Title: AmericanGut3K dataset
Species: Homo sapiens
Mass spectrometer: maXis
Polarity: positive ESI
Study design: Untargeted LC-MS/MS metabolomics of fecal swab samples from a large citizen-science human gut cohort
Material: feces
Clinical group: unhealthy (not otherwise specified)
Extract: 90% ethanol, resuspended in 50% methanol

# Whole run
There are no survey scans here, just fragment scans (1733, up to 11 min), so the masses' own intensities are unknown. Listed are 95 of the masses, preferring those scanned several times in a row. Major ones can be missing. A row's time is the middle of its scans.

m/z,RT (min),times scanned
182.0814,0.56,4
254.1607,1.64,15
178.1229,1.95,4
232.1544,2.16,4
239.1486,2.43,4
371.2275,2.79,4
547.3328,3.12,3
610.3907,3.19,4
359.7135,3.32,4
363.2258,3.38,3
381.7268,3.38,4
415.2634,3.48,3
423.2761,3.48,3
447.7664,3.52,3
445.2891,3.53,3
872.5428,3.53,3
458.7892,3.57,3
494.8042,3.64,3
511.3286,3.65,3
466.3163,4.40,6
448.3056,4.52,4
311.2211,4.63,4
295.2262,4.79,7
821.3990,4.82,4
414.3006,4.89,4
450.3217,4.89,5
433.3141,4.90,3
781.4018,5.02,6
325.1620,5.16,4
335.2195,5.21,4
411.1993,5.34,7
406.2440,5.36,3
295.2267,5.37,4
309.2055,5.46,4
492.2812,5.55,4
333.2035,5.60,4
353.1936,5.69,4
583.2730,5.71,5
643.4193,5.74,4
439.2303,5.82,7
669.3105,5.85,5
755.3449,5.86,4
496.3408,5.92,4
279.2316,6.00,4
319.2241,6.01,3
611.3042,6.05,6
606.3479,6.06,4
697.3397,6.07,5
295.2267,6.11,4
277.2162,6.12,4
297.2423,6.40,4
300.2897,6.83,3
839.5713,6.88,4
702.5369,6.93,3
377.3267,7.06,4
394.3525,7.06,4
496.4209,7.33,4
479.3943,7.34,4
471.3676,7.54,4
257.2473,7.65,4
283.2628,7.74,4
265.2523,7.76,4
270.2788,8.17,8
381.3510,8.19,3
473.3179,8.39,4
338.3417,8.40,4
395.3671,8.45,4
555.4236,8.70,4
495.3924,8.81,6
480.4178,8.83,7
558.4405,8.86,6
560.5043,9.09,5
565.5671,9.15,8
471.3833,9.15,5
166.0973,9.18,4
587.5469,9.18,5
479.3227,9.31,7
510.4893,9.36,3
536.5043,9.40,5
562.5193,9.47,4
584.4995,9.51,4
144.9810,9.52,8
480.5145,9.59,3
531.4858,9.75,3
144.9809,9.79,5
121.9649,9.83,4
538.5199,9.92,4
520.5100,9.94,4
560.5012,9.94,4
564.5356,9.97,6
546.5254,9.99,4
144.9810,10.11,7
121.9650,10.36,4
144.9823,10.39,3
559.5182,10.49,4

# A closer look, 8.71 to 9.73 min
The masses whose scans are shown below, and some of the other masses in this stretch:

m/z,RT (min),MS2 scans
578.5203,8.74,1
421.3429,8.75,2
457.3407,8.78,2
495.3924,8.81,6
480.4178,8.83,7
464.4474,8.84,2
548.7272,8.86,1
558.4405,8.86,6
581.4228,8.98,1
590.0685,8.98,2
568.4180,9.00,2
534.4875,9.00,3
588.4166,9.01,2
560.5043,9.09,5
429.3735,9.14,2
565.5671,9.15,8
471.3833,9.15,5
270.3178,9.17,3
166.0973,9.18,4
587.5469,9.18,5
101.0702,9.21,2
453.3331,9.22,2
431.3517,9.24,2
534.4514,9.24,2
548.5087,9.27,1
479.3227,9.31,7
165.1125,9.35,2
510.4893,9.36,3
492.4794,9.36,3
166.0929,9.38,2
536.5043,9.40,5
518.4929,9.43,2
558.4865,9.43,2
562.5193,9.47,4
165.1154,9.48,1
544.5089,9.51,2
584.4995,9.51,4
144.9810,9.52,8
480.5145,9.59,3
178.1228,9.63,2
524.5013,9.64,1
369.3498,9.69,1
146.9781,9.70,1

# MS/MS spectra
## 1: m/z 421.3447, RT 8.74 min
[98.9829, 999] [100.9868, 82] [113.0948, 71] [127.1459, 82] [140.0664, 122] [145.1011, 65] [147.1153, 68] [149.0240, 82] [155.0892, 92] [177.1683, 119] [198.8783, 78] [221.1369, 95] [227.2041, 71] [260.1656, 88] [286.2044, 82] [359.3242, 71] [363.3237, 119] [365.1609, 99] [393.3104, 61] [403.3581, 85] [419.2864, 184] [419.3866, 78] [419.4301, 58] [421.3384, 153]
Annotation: Composition C28H46NaO+; not identified further. Another ion of the same compound would help confirm this.
Peaks:
- 113.0948 = C7H13O+
- 145.1011 = C11H13+
- 147.1153 = C11H15+
- 393.3104 = C26H42NaO+ loss of C2H4
- 421.3384 = C28H46NaO+ (precursor)

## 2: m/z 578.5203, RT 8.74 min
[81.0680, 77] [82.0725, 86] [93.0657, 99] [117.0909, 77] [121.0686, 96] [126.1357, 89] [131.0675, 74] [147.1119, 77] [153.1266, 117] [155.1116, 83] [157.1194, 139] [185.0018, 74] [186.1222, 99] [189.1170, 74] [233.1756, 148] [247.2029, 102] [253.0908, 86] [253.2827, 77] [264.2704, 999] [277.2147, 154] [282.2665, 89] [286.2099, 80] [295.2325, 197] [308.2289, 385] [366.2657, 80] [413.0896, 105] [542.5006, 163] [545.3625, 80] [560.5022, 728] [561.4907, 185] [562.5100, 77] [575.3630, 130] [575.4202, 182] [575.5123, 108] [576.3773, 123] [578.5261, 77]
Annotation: Neutral losses: NH3 to 561.4907. By mass alone: 147.1119 C6H15N2O2+, 117.0909 C6H13O2+.

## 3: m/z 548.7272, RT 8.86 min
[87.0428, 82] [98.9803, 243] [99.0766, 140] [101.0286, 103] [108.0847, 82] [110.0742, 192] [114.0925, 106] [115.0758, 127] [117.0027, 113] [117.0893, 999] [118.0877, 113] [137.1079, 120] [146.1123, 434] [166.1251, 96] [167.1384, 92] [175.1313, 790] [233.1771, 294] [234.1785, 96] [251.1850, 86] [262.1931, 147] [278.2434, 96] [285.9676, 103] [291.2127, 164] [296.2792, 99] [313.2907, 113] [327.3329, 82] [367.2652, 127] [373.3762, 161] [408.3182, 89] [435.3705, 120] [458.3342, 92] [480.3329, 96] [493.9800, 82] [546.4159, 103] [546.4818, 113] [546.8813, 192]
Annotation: By mass alone: 115.0758 C6H11O2+, 87.0428 C4H7O2+.

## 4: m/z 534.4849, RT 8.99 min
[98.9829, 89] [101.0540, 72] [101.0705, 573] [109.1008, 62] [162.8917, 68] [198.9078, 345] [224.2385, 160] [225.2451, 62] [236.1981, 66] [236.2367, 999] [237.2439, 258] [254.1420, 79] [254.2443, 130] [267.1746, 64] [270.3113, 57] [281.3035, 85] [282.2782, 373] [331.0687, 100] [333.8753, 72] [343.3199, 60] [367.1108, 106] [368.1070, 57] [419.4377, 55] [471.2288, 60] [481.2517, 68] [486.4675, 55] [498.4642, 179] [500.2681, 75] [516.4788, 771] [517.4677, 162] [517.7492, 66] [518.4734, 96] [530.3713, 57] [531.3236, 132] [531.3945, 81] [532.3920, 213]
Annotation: Composition C34H64NO3+; not identified further. This scan alone may not settle the call.

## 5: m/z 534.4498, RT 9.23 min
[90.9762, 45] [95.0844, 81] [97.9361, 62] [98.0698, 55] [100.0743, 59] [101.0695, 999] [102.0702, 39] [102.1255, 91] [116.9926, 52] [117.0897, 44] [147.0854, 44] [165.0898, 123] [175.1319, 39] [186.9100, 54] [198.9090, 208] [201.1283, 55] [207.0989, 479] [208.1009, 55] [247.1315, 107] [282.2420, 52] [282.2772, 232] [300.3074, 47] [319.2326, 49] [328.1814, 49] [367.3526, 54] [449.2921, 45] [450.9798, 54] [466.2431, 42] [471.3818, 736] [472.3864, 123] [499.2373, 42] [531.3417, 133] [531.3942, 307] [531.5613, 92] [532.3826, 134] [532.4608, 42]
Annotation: By mass alone: 101.0695 C4H9N2O+, 95.0844 C7H11+.

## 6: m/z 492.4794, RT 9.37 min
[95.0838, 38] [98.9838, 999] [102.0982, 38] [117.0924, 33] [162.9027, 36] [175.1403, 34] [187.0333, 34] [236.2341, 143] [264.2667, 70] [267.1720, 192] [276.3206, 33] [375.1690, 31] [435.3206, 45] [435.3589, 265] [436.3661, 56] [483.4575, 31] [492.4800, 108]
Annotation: Composition C32H62NO2+; not identified further. This scan alone may not settle the call. Much of the strong signal is not assigned to this ion.

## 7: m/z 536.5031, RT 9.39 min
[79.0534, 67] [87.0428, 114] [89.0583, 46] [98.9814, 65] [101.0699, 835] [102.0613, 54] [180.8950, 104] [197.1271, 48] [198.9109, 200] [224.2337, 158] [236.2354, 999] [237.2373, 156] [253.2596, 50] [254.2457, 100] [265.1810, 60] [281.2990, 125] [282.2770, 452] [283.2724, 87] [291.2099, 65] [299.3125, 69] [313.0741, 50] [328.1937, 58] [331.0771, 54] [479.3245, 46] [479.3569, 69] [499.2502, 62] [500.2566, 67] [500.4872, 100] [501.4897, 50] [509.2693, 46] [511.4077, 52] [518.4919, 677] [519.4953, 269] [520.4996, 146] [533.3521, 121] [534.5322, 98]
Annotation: Likely formula C34H65NO3 ([M+H]+, ion C34H66NO3+). Class: Sphingolipids.
Peaks:
- 79.0534 = C6H7+
- 87.0428 = C4H7O2+
- 236.2354 = C16H30N+
- 254.2457 = C16H32NO+
- 282.2770 = C18H36NO+
- 518.4919 = C34H64NO2+ loss of H2O

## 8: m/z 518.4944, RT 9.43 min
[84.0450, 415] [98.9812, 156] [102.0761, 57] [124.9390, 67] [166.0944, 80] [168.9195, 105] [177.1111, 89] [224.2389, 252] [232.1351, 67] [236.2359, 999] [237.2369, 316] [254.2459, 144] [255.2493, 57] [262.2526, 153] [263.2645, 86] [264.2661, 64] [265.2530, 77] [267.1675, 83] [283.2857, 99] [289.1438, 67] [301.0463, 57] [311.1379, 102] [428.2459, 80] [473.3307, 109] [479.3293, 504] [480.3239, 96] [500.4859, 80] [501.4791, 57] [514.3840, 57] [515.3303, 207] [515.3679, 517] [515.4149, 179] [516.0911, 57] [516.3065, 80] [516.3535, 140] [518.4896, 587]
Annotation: Likely the lipid Cer 34:2;O2 (C34H65NO3, [M+H-H2O]+).

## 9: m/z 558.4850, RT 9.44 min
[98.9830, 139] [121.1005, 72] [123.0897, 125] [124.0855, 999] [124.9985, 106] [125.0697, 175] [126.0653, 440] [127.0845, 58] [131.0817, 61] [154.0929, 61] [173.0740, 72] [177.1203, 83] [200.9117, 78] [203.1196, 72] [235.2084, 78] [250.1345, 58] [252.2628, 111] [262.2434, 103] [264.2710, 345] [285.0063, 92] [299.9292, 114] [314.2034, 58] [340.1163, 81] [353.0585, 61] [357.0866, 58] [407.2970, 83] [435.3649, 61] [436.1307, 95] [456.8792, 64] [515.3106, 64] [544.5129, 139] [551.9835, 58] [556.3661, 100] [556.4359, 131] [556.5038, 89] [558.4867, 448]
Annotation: Elutes with scan 7, and together they fit one molecule, C34H65NO3, as [M+H]+ there and [M+Na]+ here. A weak lead: Cer 34:2;O2, C34H65NO3, [M+Na]+. Another ion of the same compound would help confirm this.
Peaks:
- 121.1005 = C9H13+
- 558.4867 = C34H65NNaO3+ (precursor)

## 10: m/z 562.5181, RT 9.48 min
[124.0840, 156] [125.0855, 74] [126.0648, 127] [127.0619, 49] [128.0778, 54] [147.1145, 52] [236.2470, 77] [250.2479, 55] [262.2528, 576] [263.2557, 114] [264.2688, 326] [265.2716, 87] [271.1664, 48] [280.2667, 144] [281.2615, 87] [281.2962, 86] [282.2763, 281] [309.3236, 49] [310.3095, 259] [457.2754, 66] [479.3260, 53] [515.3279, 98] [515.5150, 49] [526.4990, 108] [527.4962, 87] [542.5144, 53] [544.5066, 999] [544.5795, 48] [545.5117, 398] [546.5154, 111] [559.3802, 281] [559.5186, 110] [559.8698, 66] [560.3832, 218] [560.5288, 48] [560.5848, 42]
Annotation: Fragments are those of a ceramide. Mass fits Cer 36:3;O2, C36H67NO3, as [M+H]+. Only the total of carbons and double bonds is known.
Peaks:
- 262.2528 = C18H32N+
- 264.2688 = C18H34N+
- 282.2763 = C18H36NO+
- 310.3095 = C20H40NO+
- 526.4990 = C36H64NO+ loss of 2 H2O
- 544.5066 = C36H66NO2+ loss of H2O

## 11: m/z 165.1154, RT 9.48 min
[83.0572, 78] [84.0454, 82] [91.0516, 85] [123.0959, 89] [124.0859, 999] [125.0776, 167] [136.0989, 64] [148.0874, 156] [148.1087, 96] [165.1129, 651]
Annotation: Neutral losses: NH3 to 148.0874.

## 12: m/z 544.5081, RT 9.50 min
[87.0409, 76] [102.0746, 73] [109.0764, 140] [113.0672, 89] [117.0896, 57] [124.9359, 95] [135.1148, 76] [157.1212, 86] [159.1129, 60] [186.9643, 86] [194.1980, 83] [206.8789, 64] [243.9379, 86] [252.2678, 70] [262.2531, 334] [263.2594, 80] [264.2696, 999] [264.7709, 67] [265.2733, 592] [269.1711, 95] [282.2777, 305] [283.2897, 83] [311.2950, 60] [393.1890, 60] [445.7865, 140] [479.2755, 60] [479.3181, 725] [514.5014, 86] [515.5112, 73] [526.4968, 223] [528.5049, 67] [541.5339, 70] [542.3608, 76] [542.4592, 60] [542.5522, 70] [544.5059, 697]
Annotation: Elutes with scan 10, and the two masses fit one molecule, C36H67NO3, as [M+H]+ there and [M+H-H2O]+ here. The ion is then C36H66NO2+.

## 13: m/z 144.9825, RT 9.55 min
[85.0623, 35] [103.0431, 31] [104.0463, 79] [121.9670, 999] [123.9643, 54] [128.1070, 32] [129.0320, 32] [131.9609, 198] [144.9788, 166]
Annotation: Likely inorganic or metal-containing ion.

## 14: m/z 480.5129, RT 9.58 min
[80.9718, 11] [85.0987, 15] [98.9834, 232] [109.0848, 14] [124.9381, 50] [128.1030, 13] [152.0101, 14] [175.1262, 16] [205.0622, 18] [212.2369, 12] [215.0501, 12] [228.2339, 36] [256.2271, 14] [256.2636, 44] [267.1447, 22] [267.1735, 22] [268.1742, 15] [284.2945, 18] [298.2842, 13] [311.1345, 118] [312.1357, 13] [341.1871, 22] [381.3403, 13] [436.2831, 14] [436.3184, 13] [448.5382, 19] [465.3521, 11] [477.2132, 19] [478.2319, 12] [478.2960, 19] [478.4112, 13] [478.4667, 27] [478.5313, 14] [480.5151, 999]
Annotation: Best ion formula, uncertain: C32H66NO+. This scan alone may not settle the call.

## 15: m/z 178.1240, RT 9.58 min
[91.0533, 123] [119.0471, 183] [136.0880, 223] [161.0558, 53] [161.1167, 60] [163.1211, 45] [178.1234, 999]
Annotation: Unassigned.

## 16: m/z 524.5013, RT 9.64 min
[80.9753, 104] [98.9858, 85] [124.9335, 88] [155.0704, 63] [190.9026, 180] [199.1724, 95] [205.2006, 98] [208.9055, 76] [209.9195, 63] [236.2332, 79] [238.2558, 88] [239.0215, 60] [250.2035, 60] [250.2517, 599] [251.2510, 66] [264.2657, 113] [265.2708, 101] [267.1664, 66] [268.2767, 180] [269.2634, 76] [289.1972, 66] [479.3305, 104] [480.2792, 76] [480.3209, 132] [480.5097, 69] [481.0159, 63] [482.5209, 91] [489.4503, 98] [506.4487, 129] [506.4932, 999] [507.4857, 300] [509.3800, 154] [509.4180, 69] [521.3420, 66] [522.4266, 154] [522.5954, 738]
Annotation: Likely formula C33H65NO3 ([M+H]+, ion C33H66NO3+).

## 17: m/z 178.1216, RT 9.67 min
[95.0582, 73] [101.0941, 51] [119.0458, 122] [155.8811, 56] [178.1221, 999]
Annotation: Best ion formula, uncertain: C11H16NO+. This scan alone may not settle the call.

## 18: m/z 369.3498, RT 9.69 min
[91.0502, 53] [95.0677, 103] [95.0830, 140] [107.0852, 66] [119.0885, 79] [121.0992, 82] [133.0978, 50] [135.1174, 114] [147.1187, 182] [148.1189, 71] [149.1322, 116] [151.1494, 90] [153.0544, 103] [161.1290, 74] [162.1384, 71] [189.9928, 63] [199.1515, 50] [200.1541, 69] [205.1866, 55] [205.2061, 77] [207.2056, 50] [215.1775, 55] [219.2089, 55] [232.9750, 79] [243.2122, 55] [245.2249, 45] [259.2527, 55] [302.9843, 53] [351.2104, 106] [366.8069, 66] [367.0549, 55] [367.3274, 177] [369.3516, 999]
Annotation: Composition C27H45+; not identified further. This scan alone may not settle the call.

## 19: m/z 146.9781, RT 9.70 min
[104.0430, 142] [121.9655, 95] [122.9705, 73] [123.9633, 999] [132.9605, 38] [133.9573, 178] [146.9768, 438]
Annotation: Likely inorganic or metal-containing ion.

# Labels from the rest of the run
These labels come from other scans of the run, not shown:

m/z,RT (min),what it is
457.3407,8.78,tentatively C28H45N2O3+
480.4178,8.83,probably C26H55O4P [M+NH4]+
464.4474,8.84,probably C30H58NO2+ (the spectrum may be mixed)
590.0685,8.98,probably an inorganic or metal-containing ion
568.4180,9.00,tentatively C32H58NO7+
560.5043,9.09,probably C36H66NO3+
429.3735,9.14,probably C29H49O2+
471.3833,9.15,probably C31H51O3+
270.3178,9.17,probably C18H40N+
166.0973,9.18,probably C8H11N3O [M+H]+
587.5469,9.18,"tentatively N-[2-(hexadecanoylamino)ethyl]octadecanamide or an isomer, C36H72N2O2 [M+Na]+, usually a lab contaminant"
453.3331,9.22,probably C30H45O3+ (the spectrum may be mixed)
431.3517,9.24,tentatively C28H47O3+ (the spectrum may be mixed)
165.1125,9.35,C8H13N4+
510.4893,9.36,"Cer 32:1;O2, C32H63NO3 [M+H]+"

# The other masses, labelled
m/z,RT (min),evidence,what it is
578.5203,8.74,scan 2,unknown
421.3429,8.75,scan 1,probably C28H46NaO+
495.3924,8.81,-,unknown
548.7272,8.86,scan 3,unknown
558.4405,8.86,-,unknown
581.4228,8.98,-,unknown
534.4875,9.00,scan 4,probably C34H64NO3+
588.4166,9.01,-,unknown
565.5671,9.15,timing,"probably [M+H]+ of the molecule that gives 587.5469 (tentatively N-[2-(hexadecanoylamino)ethyl]octadecanamide or an isomer), usually a lab contaminant"
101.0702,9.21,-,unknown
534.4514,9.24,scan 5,unknown
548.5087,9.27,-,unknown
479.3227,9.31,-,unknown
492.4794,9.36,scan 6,probably C32H62NO2+ (the spectrum may be mixed)
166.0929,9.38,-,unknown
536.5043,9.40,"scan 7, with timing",probably [M+H]+ of the molecule that gives 558.4865 (tentatively Cer 34:2;O2)
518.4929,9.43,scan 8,"likely Cer 34:2;O2, C34H65NO3 [M+H-H2O]+"
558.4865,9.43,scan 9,"tentatively Cer 34:2;O2, C34H65NO3 [M+Na]+"
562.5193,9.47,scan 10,"Cer 36:3;O2, C36H67NO3 [M+H]+"
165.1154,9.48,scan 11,unknown
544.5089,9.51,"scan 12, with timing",probably [M+H-H2O]+ of the molecule that gives 562.5193 (Cer 36:3;O2)
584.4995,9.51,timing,probably [M+Na]+ of the molecule that gives 562.5193 (Cer 36:3;O2)
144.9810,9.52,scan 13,probably an inorganic or metal-containing ion
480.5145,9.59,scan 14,tentatively C32H66NO+
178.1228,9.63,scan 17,tentatively C11H16NO+
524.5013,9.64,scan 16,probably C33H65NO3 [M+H]+
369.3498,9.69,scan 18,probably C27H45+
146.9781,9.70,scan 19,probably an inorganic or metal-containing ion

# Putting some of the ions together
- At 9.18 min, 2 masses probably come from one molecule, tentatively N-[2-(hexadecanoylamino)ethyl]octadecanamide or an isomer (C36H72N2O2), usually a lab contaminant: 587.5469 [M+Na]+ and 565.5671 [M+H]+.
- At 9.43 min, 2 masses probably come from one molecule, tentatively Cer 34:2;O2 (C34H65NO3): 558.4865 [M+Na]+ and 536.5043 [M+H]+.
- At 9.47 min, 3 masses probably come from one molecule, Cer 36:3;O2 (C36H67NO3): 562.5193 [M+H]+, 584.4995 [M+Na]+ and 544.5089 [M+H-H2O]+.